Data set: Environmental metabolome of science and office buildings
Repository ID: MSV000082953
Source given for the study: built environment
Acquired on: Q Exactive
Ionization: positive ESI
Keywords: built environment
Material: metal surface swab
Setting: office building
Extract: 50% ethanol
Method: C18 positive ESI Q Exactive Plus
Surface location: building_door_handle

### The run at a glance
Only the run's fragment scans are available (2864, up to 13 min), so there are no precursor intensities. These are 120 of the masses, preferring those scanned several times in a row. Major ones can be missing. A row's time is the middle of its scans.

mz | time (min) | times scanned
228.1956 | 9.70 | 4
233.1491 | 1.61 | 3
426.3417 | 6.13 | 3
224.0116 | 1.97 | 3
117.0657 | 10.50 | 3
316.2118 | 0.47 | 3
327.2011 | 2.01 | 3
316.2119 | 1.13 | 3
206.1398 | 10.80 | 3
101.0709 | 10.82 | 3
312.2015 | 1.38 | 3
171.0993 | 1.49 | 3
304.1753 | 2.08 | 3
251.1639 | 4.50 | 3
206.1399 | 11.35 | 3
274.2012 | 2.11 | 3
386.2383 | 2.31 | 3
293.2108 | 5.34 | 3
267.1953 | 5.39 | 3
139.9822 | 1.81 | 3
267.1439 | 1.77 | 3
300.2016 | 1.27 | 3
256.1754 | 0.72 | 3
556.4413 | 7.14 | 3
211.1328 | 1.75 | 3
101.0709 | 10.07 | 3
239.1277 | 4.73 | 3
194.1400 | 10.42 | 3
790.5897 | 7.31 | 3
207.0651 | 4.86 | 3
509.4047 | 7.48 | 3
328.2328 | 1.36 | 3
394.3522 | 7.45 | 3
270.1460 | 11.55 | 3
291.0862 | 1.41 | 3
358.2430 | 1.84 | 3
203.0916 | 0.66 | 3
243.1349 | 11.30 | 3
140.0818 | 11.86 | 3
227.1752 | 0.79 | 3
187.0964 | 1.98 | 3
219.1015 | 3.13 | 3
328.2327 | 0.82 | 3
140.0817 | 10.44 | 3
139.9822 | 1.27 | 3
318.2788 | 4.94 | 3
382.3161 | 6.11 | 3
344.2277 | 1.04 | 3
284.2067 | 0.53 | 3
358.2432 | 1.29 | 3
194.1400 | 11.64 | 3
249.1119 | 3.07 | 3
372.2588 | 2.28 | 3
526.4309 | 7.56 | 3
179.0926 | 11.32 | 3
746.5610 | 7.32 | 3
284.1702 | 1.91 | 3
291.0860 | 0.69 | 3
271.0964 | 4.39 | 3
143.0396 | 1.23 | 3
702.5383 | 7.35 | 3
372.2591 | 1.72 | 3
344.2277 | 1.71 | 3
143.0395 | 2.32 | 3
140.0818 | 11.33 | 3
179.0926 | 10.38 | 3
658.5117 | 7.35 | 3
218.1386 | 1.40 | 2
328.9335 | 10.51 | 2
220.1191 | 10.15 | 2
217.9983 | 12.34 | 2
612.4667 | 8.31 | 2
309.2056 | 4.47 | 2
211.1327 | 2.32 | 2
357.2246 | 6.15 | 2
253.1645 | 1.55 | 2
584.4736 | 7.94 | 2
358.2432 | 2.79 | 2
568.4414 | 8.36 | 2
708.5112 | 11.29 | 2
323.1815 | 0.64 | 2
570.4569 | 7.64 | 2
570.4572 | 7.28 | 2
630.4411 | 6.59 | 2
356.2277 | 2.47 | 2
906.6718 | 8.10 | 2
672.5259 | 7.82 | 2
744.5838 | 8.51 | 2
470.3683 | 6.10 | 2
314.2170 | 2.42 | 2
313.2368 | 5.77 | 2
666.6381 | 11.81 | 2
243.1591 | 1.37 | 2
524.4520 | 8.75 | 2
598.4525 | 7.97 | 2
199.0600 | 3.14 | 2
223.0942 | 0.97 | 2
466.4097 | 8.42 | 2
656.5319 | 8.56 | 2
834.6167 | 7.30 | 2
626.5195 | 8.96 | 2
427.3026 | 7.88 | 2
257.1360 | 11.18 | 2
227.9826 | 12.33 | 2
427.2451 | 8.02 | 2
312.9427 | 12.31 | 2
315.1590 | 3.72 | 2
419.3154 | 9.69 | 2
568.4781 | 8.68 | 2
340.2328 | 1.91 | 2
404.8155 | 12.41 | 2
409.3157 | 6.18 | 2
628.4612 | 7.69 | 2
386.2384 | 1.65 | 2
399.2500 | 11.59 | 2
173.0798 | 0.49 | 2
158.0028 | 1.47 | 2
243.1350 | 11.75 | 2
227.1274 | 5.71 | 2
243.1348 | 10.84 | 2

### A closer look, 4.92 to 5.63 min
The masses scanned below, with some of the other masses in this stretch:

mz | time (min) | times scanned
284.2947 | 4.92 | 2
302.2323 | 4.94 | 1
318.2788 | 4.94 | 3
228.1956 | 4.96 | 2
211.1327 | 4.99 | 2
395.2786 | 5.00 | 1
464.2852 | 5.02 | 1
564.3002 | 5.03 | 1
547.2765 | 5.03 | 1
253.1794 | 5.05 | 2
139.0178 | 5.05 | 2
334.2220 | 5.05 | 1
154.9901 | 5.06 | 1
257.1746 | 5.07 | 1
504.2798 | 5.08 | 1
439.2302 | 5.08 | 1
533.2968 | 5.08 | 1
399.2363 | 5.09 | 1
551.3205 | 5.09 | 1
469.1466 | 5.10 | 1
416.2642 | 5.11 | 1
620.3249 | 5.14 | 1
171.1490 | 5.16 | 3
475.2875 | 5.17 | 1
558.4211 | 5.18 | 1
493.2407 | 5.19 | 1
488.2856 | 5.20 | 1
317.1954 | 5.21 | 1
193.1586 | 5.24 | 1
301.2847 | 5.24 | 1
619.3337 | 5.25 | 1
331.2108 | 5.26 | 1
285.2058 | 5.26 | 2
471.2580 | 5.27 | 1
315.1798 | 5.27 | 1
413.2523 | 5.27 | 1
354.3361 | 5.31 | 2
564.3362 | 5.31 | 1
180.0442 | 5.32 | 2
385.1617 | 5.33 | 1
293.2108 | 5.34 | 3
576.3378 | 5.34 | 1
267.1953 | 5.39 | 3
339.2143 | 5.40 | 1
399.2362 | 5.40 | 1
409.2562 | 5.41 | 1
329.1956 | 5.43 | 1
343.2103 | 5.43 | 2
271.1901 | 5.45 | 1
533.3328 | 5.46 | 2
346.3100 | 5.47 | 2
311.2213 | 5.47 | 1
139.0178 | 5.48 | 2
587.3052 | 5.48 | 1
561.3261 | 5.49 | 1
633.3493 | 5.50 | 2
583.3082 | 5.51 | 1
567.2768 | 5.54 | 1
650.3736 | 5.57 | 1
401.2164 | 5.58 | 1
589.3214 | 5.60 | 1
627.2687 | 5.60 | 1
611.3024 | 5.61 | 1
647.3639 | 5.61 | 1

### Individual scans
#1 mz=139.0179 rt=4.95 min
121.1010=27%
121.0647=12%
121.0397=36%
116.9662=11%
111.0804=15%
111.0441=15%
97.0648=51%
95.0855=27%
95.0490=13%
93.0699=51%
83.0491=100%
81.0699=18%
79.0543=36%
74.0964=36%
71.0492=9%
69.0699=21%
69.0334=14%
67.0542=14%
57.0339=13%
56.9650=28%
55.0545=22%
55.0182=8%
Low-mass fragments fit 57.0339 C3H5O+, 55.0545 C4H7+.

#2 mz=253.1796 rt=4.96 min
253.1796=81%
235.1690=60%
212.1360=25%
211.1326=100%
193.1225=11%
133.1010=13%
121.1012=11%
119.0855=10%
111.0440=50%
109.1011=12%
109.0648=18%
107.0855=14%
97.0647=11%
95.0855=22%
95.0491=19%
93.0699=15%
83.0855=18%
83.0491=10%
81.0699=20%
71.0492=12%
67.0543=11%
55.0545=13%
Ion C15H25O3+, likely [M+H]+ of C15H24O3; structure open.
Peaks: m/z 253.1796 precursor | m/z 235.1690 C15H23O2+ loss of H2O | m/z 211.1326 C12H19O3+ loss of C3H6 | m/z 193.1225 C12H17O2+ loss of C3H8O | m/z 133.1010 C10H13+ | m/z 121.1012 C9H13+ | m/z 119.0855 C9H11+ | m/z 111.0440 C6H7O2+ | m/z 109.1011 C8H13+ | m/z 109.0648 C7H9O+ | m/z 107.0855 C8H11+ | m/z 97.0647 C6H9O+ | m/z 95.0855 C7H11+ | m/z 95.0491 C6H7O+ | m/z 93.0699 C7H9+ | m/z 83.0855 C6H11+ | m/z 83.0491 C5H7O+ | m/z 81.0699 C6H9+ | m/z 71.0492 C4H7O+ | m/z 67.0543 C5H7+ | m/z 55.0545 C4H7+
Candidates for C15H24O3 [M+H]+, with the chance of each: 0.07 3-Methyl-5-propyl-2-furanheptanoic acid, CCCc1cc(C)c(CCCCCCC(=O)O)o1 | 0.07 9-(3,5-dimethylfuran-2-yl)-nonanoic acid, Cc1cc(C)c(CCCCCCCCC(=O)O)o1 | 0.86 something else

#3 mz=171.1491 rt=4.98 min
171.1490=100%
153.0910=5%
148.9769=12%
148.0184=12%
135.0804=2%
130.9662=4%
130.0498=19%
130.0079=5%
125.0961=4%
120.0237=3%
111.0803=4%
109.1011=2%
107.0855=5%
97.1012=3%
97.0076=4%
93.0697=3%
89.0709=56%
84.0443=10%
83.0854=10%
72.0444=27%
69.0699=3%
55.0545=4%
Ion C9H19N2O+, likely [M+H]+ of C9H18N2O; structure open.
Peaks: m/z 171.1490 precursor | m/z 125.0961 C8H13O+ loss of CH6N2 | m/z 111.0803 C7H11O+ loss of C2H8N2 | m/z 109.1011 C8H13+ loss of CH6N2O | m/z 107.0855 C8H11+ | m/z 97.1012 C7H13+ loss of C2H6N2O | m/z 93.0697 C7H9+ | m/z 89.0709 C3H9N2O+ loss of C6H10 | m/z 84.0443 C4H6NO+ loss of C5H13N | m/z 83.0854 C6H11+ loss of C3H8N2O | m/z 72.0444 C3H6NO+ loss of C6H13N | m/z 69.0699 C5H9+ | m/z 55.0545 C4H7+
Candidates for C9H18N2O [M+H]+, with the chance of each: 0.14 3-Cyclohexyl-1,1-dimethylurea, CN(C)C(=O)NC1CCCCC1 | 0.86 something else

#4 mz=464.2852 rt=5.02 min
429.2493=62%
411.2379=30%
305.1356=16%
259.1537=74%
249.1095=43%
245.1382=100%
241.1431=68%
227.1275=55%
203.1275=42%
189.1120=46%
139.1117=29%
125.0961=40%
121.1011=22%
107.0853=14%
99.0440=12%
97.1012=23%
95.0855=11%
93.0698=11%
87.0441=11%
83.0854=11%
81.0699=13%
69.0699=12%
Tentative composition C22H42NO9+.
Peaks: m/z 429.2493 C22H37O8+ loss of H2O + NH3 | m/z 411.2379 C22H35O7+ loss of 2 H2O + NH3 | m/z 259.1537 C13H23O5+ | m/z 245.1382 C12H21O5+ | m/z 241.1431 C13H21O4+ | m/z 227.1275 C12H19O4+ | m/z 203.1275 C10H19O4+ | m/z 189.1120 C9H17O4+ | m/z 139.1117 C9H15O+ | m/z 125.0961 C8H13O+ | m/z 121.1011 C9H13+ | m/z 107.0853 C8H11+ | m/z 99.0440 C5H7O2+ | m/z 97.1012 C7H13+ | m/z 95.0855 C7H11+ | m/z 93.0698 C7H9+ | m/z 87.0441 C4H7O2+ | m/z 83.0854 C6H11+ | m/z 81.0699 C6H9+ | m/z 69.0699 C5H9+

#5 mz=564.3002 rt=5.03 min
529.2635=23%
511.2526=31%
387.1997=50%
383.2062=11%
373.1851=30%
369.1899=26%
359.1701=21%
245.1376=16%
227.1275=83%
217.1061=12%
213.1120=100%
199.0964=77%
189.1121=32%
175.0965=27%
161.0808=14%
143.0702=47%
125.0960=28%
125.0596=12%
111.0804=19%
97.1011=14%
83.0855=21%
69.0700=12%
Ion C26H46NO12+, likely [M+NH4]+ of C26H42O12; structure open.
Peaks: m/z 529.2635 C26H41O11+ loss of H2O + NH3 | m/z 511.2526 C26H39O10+ loss of 2 H2O + NH3 | m/z 383.2062 C20H31O7+ | m/z 373.1851 C18H29O8+ | m/z 369.1899 C19H29O7+ | m/z 359.1701 C17H27O8+ | m/z 245.1376 C12H21O5+ | m/z 227.1275 C12H19O4+ | m/z 217.1061 C10H17O5+ | m/z 213.1120 C11H17O4+ | m/z 199.0964 C10H15O4+ | m/z 189.1121 C9H17O4+ | m/z 175.0965 C8H15O4+ | m/z 161.0808 C7H13O4+ | m/z 143.0702 C7H11O3+ | m/z 125.0960 C8H13O+ | m/z 125.0596 C7H9O2+ | m/z 111.0804 C7H11O+ | m/z 97.1011 C7H13+ | m/z 83.0855 C6H11+ | m/z 69.0700 C5H9+

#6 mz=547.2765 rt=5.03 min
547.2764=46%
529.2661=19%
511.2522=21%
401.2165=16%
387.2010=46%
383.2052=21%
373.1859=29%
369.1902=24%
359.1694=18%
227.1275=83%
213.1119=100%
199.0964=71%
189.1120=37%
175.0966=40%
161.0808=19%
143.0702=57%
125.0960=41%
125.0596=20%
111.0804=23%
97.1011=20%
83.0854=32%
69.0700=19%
Tentative composition C26H43O12+. This ion alone may not settle the call.
Peaks: m/z 547.2764 precursor | m/z 511.2522 C26H39O10+ loss of 2 H2O | m/z 401.2165 C20H33O8+ | m/z 387.2010 C19H31O8+ | m/z 383.2052 C20H31O7+ | m/z 373.1859 C18H29O8+ | m/z 369.1902 C19H29O7+ | m/z 359.1694 C17H27O8+ | m/z 227.1275 C12H19O4+ | m/z 213.1119 C11H17O4+ | m/z 199.0964 C10H15O4+ | m/z 189.1120 C9H17O4+ | m/z 175.0966 C8H15O4+ | m/z 161.0808 C7H13O4+ | m/z 143.0702 C7H11O3+ | m/z 125.0960 C8H13O+ | m/z 125.0596 C7H9O2+ | m/z 111.0804 C7H11O+ | m/z 97.1011 C7H13+ | m/z 83.0854 C6H11+ | m/z 69.0700 C5H9+

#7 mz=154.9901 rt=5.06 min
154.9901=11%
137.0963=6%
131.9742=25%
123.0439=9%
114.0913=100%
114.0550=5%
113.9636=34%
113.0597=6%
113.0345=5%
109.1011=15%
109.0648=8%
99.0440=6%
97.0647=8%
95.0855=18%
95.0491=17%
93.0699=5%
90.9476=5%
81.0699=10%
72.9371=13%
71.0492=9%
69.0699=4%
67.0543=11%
Probably not a sample metabolite as such: iron adduct ion, FeC4H7N2O+. This scan alone may not settle the call.

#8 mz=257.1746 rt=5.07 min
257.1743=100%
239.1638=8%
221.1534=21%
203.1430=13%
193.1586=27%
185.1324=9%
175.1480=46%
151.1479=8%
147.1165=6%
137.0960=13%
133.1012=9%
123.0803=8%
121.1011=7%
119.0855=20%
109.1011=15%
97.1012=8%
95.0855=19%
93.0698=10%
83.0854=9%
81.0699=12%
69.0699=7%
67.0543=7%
A weak lead: FA 14:2;O2, C14H24O4, [M+H]+.
Peaks: m/z 257.1743 precursor | m/z 239.1638 C14H23O3+ loss of H2O | m/z 221.1534 C14H21O2+ loss of 2 H2O | m/z 203.1430 C14H19O+ loss of 3 H2O | m/z 193.1586 C13H21O+ loss of CH2O2 + H2O | m/z 185.1324 C14H17+ | m/z 175.1480 C13H19+ | m/z 151.1479 C11H19+ | m/z 147.1165 C11H15+ | m/z 137.0960 C9H13O+ | m/z 133.1012 C10H13+ | m/z 123.0803 C8H11O+ | m/z 121.1011 C9H13+ | m/z 119.0855 C9H11+ | m/z 109.1011 C8H13+ | m/z 97.1012 C7H13+ | m/z 95.0855 C7H11+ | m/z 93.0698 C7H9+ | m/z 83.0854 C6H11+ | m/z 81.0699 C6H9+ | m/z 69.0699 C5H9+ | m/z 67.0543 C5H7+

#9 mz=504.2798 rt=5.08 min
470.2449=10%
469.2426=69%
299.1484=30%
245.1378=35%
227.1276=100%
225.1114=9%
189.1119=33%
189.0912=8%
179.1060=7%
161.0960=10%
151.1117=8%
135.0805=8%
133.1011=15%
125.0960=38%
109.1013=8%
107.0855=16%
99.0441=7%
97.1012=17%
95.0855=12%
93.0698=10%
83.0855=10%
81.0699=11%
Tentative composition C24H42NO10+.
Peaks: m/z 469.2426 C24H37O9+ loss of H2O + NH3 | m/z 299.1484 C15H23O6+ | m/z 245.1378 C12H21O5+ | m/z 227.1276 C12H19O4+ | m/z 225.1114 C12H17O4+ | m/z 189.1119 C9H17O4+ | m/z 189.0912 C12H13O2+ | m/z 179.1060 C11H15O2+ | m/z 161.0960 C11H13O+ | m/z 151.1117 C10H15O+ | m/z 135.0805 C9H11O+ | m/z 133.1011 C10H13+ | m/z 125.0960 C8H13O+ | m/z 109.1013 C8H13+ | m/z 107.0855 C8H11+ | m/z 99.0441 C5H7O2+ | m/z 97.1012 C7H13+ | m/z 95.0855 C7H11+ | m/z 93.0698 C7H9+ | m/z 83.0855 C6H11+ | m/z 81.0699 C6H9+

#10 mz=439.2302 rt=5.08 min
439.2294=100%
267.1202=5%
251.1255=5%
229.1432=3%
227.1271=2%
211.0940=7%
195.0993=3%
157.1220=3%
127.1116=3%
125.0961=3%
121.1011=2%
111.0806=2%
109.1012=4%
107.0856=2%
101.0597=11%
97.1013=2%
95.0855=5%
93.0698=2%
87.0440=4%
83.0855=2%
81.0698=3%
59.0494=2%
Ion C21H36NaO8+, likely [M+Na]+ of C21H36O8; structure open. This scan alone may not settle the call.
Peaks: m/z 439.2294 precursor | m/z 267.1202 C12H20NaO5+ | m/z 251.1255 C12H20NaO4+ | m/z 229.1432 C12H21O4+ | m/z 227.1271 C12H19O4+ | m/z 211.0940 C9H16NaO4+ | m/z 195.0993 C9H16NaO3+ | m/z 157.1220 C9H17O2+ | m/z 127.1116 C8H15O+ | m/z 125.0961 C8H13O+ | m/z 121.1011 C9H13+ | m/z 111.0806 C7H11O+ | m/z 109.1012 C8H13+ | m/z 107.0856 C8H11+ | m/z 101.0597 C5H9O2+ | m/z 97.1013 C7H13+ | m/z 95.0855 C7H11+ | m/z 93.0698 C7H9+ | m/z 87.0440 C4H7O2+ | m/z 83.0855 C6H11+ | m/z 81.0698 C6H9+ | m/z 59.0494 C3H7O+

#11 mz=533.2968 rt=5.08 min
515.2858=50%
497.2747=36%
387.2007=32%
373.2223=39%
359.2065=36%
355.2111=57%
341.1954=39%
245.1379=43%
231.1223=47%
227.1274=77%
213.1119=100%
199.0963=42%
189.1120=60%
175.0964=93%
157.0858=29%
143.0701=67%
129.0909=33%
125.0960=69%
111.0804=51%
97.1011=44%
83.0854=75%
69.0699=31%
Neutral losses: H2O to 515.2858, 2 H2O to 497.2747. Candidate ion formulas, none certain: C26H45O11+, score 0.59; C27H41N4O7+, score 0.37. Assuming C26H45O11+: peaks explained: 515.2858 C26H43O10+, 497.2747 C26H41O9+, 387.2007 C19H31O8+, 373.2223 C19H33O7+, 359.2065 C18H31O7+, 355.2111 C19H31O6+, 341.1954 C18H29O6+, 245.1379 C12H21O5+, 231.1223 C11H19O5+, 227.1274 C12H19O4+, 213.1119 C11H17O4+, 199.0963 C10H15O4+, 189.1120 C9H17O4+, 175.0964 C8H15O4+, 157.0858 C8H13O3+, 143.0701 C7H11O3+, 129.0909 C7H13O2+, 125.0960 C8H13O+, 111.0804 C7H11O+, 97.1011 C7H13+, 83.0854 C6H11+, 69.0699 C5H9+.

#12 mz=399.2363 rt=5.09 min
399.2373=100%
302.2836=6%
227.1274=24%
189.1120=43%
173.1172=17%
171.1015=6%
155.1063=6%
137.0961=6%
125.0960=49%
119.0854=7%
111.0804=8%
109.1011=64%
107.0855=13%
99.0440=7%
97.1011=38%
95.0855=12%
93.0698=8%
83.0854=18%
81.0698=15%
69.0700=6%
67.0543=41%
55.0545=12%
Appears at about the same time as scan 10, and the two masses fit one molecule, C21H36O8, as [M+Na]+ there and [M+H-H2O]+ here. So this ion is probably C21H35O7+.
Peaks: m/z 399.2373 precursor | m/z 227.1274 C12H19O4+ | m/z 189.1120 C9H17O4+ | m/z 173.1172 C9H17O3+ | m/z 171.1015 C9H15O3+ | m/z 155.1063 C9H15O2+ | m/z 137.0961 C9H13O+ | m/z 125.0960 C8H13O+ | m/z 119.0854 C9H11+ | m/z 111.0804 C7H11O+ | m/z 109.1011 C8H13+ | m/z 107.0855 C8H11+ | m/z 99.0440 C5H7O2+ | m/z 97.1011 C7H13+ | m/z 95.0855 C7H11+ | m/z 93.0698 C7H9+ | m/z 83.0854 C6H11+ | m/z 81.0698 C6H9+ | m/z 69.0700 C5H9+ | m/z 67.0543 C5H7+ | m/z 55.0545 C4H7+

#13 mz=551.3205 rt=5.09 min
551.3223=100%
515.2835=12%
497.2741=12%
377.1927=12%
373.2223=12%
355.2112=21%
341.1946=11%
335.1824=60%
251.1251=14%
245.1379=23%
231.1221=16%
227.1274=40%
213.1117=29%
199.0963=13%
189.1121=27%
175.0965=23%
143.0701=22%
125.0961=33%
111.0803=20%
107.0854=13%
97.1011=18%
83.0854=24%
Low-mass fragments fit 143.0701 C7H11O3+, 125.0961 C8H13O+, 111.0803 C7H11O+, 107.0854 C8H11+, 97.1011 C7H13+, 83.0854 C6H11+.

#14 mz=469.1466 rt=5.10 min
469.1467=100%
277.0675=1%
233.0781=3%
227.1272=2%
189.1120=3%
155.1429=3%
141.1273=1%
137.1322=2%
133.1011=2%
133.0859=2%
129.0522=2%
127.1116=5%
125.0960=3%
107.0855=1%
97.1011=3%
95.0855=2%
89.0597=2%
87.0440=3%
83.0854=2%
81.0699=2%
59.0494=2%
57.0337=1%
Ion C23H26NaO9+, likely [M+Na]+ of C23H26O9; structure open. This scan alone may not settle the call.
Peaks: m/z 469.1467 precursor | m/z 277.0675 C12H14NaO6+ | m/z 233.0781 C11H14NaO4+ | m/z 227.1272 C12H19O4+ | m/z 189.1120 C9H17O4+ | m/z 155.1429 C10H19O+ | m/z 141.1273 C9H17O+ | m/z 137.1322 C10H17+ | m/z 133.1011 C10H13+ | m/z 133.0859 C6H13O3+ | m/z 129.0522 C4H10NaO3+ | m/z 127.1116 C8H15O+ | m/z 125.0960 C8H13O+ | m/z 107.0855 C8H11+ | m/z 97.1011 C7H13+ | m/z 95.0855 C7H11+ | m/z 89.0597 C4H9O2+ | m/z 87.0440 C4H7O2+ | m/z 83.0854 C6H11+ | m/z 81.0699 C6H9+ | m/z 59.0494 C3H7O+ | m/z 57.0337 C3H5O+

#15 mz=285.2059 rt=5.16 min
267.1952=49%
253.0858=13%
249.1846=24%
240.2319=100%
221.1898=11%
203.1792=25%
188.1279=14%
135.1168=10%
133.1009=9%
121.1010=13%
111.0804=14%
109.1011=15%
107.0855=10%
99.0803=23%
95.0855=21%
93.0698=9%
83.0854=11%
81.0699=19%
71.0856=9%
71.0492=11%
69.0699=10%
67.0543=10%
The ion is C16H29O4+.
Peaks: m/z 267.1952 C16H27O3+ loss of H2O | m/z 249.1846 C16H25O2+ loss of 2 H2O | m/z 221.1898 C15H25O+ loss of CH2O2 + H2O | m/z 203.1792 C15H23+ | m/z 135.1168 C10H15+ | m/z 133.1009 C10H13+ | m/z 121.1010 C9H13+ | m/z 111.0804 C7H11O+ | m/z 109.1011 C8H13+ | m/z 107.0855 C8H11+ | m/z 99.0803 C6H11O+ | m/z 95.0855 C7H11+ | m/z 93.0698 C7H9+ | m/z 83.0854 C6H11+ | m/z 81.0699 C6H9+ | m/z 71.0856 C5H11+ | m/z 71.0492 C4H7O+ | m/z 69.0699 C5H9+ | m/z 67.0543 C5H7+

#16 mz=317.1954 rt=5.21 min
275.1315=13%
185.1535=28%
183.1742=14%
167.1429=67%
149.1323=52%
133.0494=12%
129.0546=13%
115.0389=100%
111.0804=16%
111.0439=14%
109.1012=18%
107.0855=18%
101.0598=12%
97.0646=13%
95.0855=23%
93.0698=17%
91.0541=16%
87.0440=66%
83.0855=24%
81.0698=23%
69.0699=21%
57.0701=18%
Tentative composition C16H29O6+.
Peaks: m/z 185.1535 C11H21O2+ | m/z 183.1742 C12H23O+ | m/z 167.1429 C11H19O+ | m/z 149.1323 C11H17+ | m/z 133.0494 C5H9O4+ | m/z 129.0546 C6H9O3+ | m/z 115.0389 C5H7O3+ | m/z 111.0804 C7H11O+ | m/z 111.0439 C6H7O2+ | m/z 109.1012 C8H13+ | m/z 107.0855 C8H11+ | m/z 101.0598 C5H9O2+ | m/z 97.0646 C6H9O+ | m/z 95.0855 C7H11+ | m/z 93.0698 C7H9+ | m/z 91.0541 C7H7+ | m/z 87.0440 C4H7O2+ | m/z 83.0855 C6H11+ | m/z 81.0698 C6H9+ | m/z 69.0699 C5H9+ | m/z 57.0701 C4H9+

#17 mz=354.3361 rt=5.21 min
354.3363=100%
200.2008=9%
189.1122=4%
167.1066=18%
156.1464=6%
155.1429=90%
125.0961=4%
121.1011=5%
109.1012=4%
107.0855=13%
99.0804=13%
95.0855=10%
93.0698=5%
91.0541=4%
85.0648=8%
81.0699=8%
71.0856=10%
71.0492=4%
Tentative composition C22H44NO2+.
Peaks: m/z 354.3363 precursor | m/z 200.2008 C12H26NO+ | m/z 167.1066 C10H15O2+ | m/z 155.1429 C10H19O+ | m/z 125.0961 C8H13O+ | m/z 121.1011 C9H13+ | m/z 109.1012 C8H13+ | m/z 107.0855 C8H11+ | m/z 99.0804 C6H11O+ | m/z 95.0855 C7H11+ | m/z 93.0698 C7H9+ | m/z 91.0541 C7H7+ | m/z 85.0648 C5H9O+ | m/z 81.0699 C6H9+ | m/z 71.0856 C5H11+ | m/z 71.0492 C4H7O+

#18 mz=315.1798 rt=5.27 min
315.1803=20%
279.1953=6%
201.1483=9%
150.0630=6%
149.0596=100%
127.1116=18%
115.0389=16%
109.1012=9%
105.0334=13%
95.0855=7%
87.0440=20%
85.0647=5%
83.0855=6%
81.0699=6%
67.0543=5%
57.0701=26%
Candidate ion formulas, none certain: C16H27O6+, score 0.81. Assuming C16H27O6+: fragments: 201.1483 C11H21O3+, 149.0596 C9H9O2+, 127.1116 C8H15O+, 115.0389 C5H7O3+, 109.1012 C8H13+, 105.0334 C7H5O+, 95.0855 C7H11+, 87.0440 C4H7O2+, 85.0647 C5H9O+, 83.0855 C6H11+, 81.0699 C6H9+, 67.0543 C5H7+, 57.0701 C4H9+.

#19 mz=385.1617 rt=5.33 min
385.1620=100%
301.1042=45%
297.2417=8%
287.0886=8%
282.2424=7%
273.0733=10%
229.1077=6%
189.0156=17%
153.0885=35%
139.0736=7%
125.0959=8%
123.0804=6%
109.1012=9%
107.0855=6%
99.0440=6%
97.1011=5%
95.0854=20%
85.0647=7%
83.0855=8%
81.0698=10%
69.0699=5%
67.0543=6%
Tentative composition C20H26NaO6+.
Peaks: m/z 385.1620 precursor | m/z 301.1042 C15H18NaO5+ loss of C5H8O | m/z 287.0886 C14H16NaO5+ loss of C6H10O | m/z 273.0733 C13H14NaO5+ | m/z 229.1077 C11H17O5+ | m/z 189.0156 C8H6NaO4+ | m/z 153.0885 C7H14NaO2+ | m/z 139.0736 C6H12NaO2+ | m/z 125.0959 C8H13O+ | m/z 123.0804 C8H11O+ | m/z 109.1012 C8H13+ | m/z 107.0855 C8H11+ | m/z 99.0440 C5H7O2+ | m/z 97.1011 C7H13+ | m/z 95.0854 C7H11+ | m/z 85.0647 C5H9O+ | m/z 83.0855 C6H11+ | m/z 81.0698 C6H9+ | m/z 69.0699 C5H9+ | m/z 67.0543 C5H7+

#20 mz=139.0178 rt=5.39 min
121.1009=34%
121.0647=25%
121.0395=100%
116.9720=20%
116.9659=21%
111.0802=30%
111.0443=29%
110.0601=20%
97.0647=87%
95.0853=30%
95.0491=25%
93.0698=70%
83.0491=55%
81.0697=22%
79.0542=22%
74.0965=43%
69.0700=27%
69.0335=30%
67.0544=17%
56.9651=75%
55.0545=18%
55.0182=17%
Low-mass fragments fit 55.0545 C4H7+.

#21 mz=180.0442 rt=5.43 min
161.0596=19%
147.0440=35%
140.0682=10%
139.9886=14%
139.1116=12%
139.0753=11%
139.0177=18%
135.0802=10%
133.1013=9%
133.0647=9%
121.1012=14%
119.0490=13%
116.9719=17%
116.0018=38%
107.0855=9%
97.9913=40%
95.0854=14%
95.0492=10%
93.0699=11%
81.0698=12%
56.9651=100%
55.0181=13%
Low-mass fragments fit 55.0181 C3H3O+.

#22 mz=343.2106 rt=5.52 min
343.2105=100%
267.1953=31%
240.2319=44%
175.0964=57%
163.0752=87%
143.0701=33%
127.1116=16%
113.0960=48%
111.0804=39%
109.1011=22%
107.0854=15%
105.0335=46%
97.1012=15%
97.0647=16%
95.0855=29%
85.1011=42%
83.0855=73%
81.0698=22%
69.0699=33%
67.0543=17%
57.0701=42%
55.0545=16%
Tentative composition C18H31O6+. This scan alone may not settle the call.
Peaks: m/z 343.2105 precursor | m/z 267.1953 C16H27O3+ loss of C2H4O3 | m/z 175.0964 C8H15O4+ | m/z 163.0752 C10H11O2+ | m/z 143.0701 C7H11O3+ | m/z 127.1116 C8H15O+ | m/z 113.0960 C7H13O+ | m/z 111.0804 C7H11O+ | m/z 109.1011 C8H13+ | m/z 107.0854 C8H11+ | m/z 105.0335 C7H5O+ | m/z 97.1012 C7H13+ | m/z 97.0647 C6H9O+ | m/z 95.0855 C7H11+ | m/z 85.1011 C6H13+ | m/z 83.0855 C6H11+ | m/z 81.0698 C6H9+ | m/z 69.0699 C5H9+ | m/z 67.0543 C5H7+ | m/z 57.0701 C4H9+ | m/z 55.0545 C4H7+

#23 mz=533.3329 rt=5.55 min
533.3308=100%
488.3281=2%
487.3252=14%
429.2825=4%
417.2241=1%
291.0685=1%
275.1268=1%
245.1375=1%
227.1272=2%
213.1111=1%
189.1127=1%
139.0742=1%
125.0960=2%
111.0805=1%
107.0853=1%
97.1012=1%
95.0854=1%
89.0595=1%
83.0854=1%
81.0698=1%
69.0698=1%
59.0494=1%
Tentative composition C27H49O10+.
Peaks: m/z 533.3308 precursor | m/z 487.3252 C26H47O8+ loss of CH2O2 | m/z 275.1268 C16H19O4+ | m/z 245.1375 C12H21O5+ | m/z 227.1272 C12H19O4+ | m/z 213.1111 C11H17O4+ | m/z 189.1127 C9H17O4+ | m/z 125.0960 C8H13O+ | m/z 111.0805 C7H11O+ | m/z 107.0853 C8H11+ | m/z 97.1012 C7H13+ | m/z 95.0854 C7H11+ | m/z 89.0595 C4H9O2+ | m/z 83.0854 C6H11+ | m/z 81.0698 C6H9+ | m/z 69.0698 C5H9+ | m/z 59.0494 C3H7O+

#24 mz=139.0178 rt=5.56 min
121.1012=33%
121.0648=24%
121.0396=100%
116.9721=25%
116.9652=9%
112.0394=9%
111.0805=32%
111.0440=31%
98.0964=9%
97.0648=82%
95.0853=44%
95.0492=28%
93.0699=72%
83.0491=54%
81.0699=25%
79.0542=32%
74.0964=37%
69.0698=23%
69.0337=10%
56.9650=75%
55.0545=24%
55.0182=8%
Low-mass fragments fit 55.0545 C4H7+.

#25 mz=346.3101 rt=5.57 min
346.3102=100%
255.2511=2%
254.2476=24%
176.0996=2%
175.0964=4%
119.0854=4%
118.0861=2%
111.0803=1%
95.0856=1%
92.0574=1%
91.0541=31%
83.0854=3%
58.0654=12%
[M]+ of C23H40NO; a weak lead is CC(=O)CCCCCCCCCCCC[N+](C)(C)Cc1ccccc1 or something close to it. Likely class: Benzene and substituted derivatives.
Peaks: m/z 346.3102 precursor | m/z 254.2476 C16H32NO+ loss of C7H8 | m/z 119.0854 C9H11+ | m/z 111.0803 C7H11O+ | m/z 95.0856 C7H11+ | m/z 91.0541 C7H7+ | m/z 83.0854 C6H11+ | m/z 58.0654 C3H8N+

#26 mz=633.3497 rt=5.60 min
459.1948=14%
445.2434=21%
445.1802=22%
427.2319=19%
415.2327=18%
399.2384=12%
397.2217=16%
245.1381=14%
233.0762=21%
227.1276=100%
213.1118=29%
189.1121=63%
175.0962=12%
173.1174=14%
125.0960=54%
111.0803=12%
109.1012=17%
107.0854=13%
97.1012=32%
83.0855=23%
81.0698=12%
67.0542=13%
Low-mass fragments fit 173.1174 C9H17O3+, 125.0960 C8H13O+, 111.0803 C7H11O+, 109.1012 C8H13+, 107.0854 C8H11+, 97.1012 C7H13+, 83.0855 C6H11+, 81.0698 C6H9+, 67.0542 C5H7+. Candidate ion formulas, none certain: C32H49N4O9+, score 0.26.

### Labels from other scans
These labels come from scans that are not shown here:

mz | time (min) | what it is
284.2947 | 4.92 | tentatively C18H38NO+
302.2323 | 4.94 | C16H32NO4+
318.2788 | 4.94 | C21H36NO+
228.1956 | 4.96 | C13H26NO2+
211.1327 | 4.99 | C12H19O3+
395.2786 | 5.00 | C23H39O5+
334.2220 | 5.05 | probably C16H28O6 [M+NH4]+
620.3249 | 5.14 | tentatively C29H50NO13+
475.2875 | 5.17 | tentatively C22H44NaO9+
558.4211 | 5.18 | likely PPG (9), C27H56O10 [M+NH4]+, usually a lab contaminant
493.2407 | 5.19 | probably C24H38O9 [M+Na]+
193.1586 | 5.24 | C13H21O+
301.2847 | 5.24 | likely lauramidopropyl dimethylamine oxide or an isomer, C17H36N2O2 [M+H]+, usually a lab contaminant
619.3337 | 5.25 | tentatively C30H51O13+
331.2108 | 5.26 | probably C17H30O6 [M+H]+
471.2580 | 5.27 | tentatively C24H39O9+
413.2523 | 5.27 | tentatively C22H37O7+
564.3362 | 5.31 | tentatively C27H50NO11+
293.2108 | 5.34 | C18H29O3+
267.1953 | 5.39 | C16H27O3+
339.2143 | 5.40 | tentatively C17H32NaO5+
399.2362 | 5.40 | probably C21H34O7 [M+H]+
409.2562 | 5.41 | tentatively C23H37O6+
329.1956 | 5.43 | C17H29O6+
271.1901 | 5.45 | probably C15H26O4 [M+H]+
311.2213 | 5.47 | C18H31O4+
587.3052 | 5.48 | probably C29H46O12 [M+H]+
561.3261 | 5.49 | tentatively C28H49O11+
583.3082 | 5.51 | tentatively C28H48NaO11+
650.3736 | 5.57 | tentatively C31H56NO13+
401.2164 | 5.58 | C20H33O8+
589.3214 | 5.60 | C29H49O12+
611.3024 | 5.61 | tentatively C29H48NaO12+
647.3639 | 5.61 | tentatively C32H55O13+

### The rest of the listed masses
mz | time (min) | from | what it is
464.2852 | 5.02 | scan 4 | tentatively C22H42NO9+
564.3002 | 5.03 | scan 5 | probably C26H42O12 [M+NH4]+
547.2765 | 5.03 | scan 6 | tentatively C26H43O12+
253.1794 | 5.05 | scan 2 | probably C15H24O3 [M+H]+
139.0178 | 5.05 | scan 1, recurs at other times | unassigned (perhaps background, or a peak's tail)
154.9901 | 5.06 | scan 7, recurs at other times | probably an iron adduct ion (perhaps background, or a peak's tail)
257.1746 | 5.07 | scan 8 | tentatively FA 14:2;O2, C14H24O4 [M+H]+
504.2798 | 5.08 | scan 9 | tentatively C24H42NO10+
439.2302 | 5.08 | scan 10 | probably C21H36O8 [M+Na]+
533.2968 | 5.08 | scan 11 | unassigned
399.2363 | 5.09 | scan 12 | probably C21H34O7 [M+H]+
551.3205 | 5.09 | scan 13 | unassigned
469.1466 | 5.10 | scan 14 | probably C23H26O9 [M+Na]+
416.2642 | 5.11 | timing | probably [M+NH4]+ of the molecule that gives 399.2363 (C21H34O7)
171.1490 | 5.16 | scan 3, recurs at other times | probably C9H18N2O [M+H]+ (perhaps background, or a peak's tail)
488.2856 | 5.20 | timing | probably [M+NH4]+ of the molecule that gives 493.2407 (C24H38O9)
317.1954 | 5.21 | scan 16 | tentatively C16H29O6+
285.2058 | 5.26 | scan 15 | C16H29O4+
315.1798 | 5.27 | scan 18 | unassigned
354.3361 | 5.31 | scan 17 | tentatively C22H44NO2+
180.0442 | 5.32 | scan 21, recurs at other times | unassigned (perhaps background, or a peak's tail)
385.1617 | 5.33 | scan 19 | tentatively C20H26NaO6+
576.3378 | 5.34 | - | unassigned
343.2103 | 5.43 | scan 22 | tentatively C18H31O6+
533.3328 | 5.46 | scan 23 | tentatively C27H49O10+
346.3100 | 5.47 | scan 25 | tentatively CC(=O)CCCCCCCCCCCC[N+](C)(C)Cc1ccccc1 or an isomer, C23H40NO [M]+, usually a lab contaminant
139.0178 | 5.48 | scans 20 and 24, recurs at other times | unassigned (perhaps background, or a peak's tail)
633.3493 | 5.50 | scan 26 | unassigned
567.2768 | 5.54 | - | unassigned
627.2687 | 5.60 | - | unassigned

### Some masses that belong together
- At 5.09 min, 2 masses probably come from one molecule, C21H34O7: 399.2363 [M+H]+ and 416.2642 [M+NH4]+.
- At 5.19 min, 2 masses probably come from one molecule, C24H38O9: 493.2407 [M+Na]+ and 488.2856 [M+NH4]+.